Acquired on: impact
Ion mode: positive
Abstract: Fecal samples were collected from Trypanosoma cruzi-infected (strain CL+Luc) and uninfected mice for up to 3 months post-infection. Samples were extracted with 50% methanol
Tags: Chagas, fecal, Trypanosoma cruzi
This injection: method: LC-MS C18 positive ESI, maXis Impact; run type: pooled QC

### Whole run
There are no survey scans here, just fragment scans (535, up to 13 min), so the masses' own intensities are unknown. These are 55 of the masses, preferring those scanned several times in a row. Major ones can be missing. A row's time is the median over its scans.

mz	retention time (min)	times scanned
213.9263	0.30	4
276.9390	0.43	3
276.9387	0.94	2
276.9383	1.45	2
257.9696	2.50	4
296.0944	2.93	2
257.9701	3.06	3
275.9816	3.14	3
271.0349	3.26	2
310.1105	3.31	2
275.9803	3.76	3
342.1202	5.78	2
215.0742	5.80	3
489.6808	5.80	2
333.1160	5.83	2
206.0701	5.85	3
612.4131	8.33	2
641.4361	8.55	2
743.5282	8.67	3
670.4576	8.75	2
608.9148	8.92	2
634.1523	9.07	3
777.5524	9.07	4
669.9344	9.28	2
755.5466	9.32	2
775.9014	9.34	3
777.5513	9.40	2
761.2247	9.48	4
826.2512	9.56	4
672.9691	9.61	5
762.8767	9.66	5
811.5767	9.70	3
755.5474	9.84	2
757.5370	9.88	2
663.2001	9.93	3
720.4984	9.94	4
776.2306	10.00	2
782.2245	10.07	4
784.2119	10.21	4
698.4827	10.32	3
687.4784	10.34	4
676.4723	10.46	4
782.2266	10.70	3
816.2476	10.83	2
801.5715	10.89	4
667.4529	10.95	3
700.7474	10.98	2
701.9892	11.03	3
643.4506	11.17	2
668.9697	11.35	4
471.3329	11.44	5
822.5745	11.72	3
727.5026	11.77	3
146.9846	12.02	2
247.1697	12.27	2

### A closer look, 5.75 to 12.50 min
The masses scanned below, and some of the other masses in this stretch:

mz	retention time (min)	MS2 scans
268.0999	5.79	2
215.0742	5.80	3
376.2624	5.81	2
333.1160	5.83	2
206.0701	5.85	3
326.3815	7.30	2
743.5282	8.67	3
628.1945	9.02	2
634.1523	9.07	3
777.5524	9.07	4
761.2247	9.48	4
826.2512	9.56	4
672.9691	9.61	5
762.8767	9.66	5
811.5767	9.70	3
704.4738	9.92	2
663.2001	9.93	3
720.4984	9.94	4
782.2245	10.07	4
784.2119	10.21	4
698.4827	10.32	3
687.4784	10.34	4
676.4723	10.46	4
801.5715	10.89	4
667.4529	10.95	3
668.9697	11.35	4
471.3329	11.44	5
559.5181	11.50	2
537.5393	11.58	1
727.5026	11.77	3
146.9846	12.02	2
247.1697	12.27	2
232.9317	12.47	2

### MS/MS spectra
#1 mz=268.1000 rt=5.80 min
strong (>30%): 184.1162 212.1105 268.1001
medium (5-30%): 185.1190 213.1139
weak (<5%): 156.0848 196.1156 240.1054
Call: Ion formula probably C16H14NO3+. This scan alone may not settle the call. Much of the strong signal is not assigned to this ion.

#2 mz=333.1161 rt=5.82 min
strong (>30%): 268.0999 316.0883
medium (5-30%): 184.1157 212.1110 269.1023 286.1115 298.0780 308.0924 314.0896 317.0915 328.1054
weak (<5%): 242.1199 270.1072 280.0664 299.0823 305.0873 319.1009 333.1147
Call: Likely metal adduct ion. Estimated probability 0.62.

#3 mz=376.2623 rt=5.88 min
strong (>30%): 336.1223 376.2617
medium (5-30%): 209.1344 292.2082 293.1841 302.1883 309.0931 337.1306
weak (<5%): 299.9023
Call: The ion is C21H34N3O3+. This scan alone may not settle the call. Much of the strong signal is not assigned to this ion.

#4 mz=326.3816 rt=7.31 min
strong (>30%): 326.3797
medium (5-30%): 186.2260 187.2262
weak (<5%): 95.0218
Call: [M]+ of C22H48N; a weak lead is Didecyl-dimethylammonium, CCCCCCCCCC[N+](C)(C)CCCCCCCCCC or something close to it.

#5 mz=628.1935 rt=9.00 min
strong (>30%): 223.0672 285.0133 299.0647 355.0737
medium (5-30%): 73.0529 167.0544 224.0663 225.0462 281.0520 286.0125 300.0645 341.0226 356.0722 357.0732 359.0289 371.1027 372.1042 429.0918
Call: Likely siloxane background ion. Estimated probability 0.95.

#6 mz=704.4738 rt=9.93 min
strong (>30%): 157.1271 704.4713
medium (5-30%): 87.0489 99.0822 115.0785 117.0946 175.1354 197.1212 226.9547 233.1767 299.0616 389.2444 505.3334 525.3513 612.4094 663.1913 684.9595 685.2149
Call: No confident formula. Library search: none.

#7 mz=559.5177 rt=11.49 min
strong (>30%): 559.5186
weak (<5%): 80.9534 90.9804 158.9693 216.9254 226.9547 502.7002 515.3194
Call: Likely inorganic or metal-containing ion. Estimated probability 0.80.

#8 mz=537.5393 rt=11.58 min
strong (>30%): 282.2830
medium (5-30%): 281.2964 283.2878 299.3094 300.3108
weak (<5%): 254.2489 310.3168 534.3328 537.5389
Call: [M+H]+ of C34H68N2O2; a weak lead is N-[2-(hexadecanoylamino)ethyl]hexadecanamide, CCCCCCCCCCCCCCCC(=O)NCCNC(=O)CCCCCCCCCCCCCCC or something close to it. Estimated probability 0.68. Class: Fatty Acyls.
Peak formulas, by exact mass:
281.2964 C18H37N2+
282.2830 C18H36NO+
299.3094 C18H39N2O+
537.5389 C34H69N2O2+ (precursor)

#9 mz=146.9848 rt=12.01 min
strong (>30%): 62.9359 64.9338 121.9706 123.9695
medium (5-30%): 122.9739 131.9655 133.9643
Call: Likely inorganic or metal-containing ion. Estimated probability 0.80.

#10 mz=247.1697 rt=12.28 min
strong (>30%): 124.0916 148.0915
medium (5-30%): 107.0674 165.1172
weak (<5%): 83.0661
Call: Ion formula probably C12H19N6+. This scan alone may not settle the call. Much of the strong signal is not assigned to this ion.

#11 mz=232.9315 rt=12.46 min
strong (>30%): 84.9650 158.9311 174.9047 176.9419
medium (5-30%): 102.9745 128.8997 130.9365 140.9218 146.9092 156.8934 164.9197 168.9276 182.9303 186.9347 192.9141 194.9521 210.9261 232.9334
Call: Likely inorganic or metal-containing ion. Estimated probability 0.80.

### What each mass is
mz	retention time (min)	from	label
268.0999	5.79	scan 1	tentatively C16H14NO3+ (the spectrum may be mixed)
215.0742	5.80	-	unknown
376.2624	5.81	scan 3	probably C21H34N3O3+ (the spectrum may be mixed)
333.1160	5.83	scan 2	probably a metal adduct ion
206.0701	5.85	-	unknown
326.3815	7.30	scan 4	tentatively Didecyl-dimethylammonium or an isomer, C22H48N [M]+, usually a lab contaminant
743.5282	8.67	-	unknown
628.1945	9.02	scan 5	probably a siloxane background ion
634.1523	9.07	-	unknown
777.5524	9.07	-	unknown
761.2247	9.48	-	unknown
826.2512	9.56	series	probably an ethoxylated polymer, one of a series 44.026 Da apart in neutral mass
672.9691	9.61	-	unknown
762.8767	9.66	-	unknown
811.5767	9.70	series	probably an ethoxylated polymer, one of a series 44.026 Da apart in neutral mass
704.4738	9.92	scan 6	unknown
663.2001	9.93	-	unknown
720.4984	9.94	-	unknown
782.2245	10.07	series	probably an ethoxylated polymer, one of a series 44.026 Da apart in neutral mass
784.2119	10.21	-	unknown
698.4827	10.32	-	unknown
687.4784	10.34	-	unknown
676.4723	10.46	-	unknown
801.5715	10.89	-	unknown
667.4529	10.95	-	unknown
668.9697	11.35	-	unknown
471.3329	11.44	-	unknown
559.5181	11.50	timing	probably [M+Na]+ of the molecule that gives 537.5393 (tentatively N-[2-(hexadecanoylamino)ethyl]hexadecanamide or an isomer), usually a lab contaminant
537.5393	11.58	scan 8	tentatively N-[2-(hexadecanoylamino)ethyl]hexadecanamide or an isomer, C34H68N2O2 [M+H]+, usually a lab contaminant
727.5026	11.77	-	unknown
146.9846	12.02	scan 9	probably an inorganic or metal-containing ion
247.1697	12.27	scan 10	tentatively C12H19N6+ (the spectrum may be mixed)
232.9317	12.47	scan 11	probably an inorganic or metal-containing ion

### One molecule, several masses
- At 11.58 min, 2 masses probably come from one molecule, tentatively N-[2-(hexadecanoylamino)ethyl]hexadecanamide or an isomer (C34H68N2O2), usually a lab contaminant: 537.5393 [M+H]+ and 559.5181 [M+Na]+.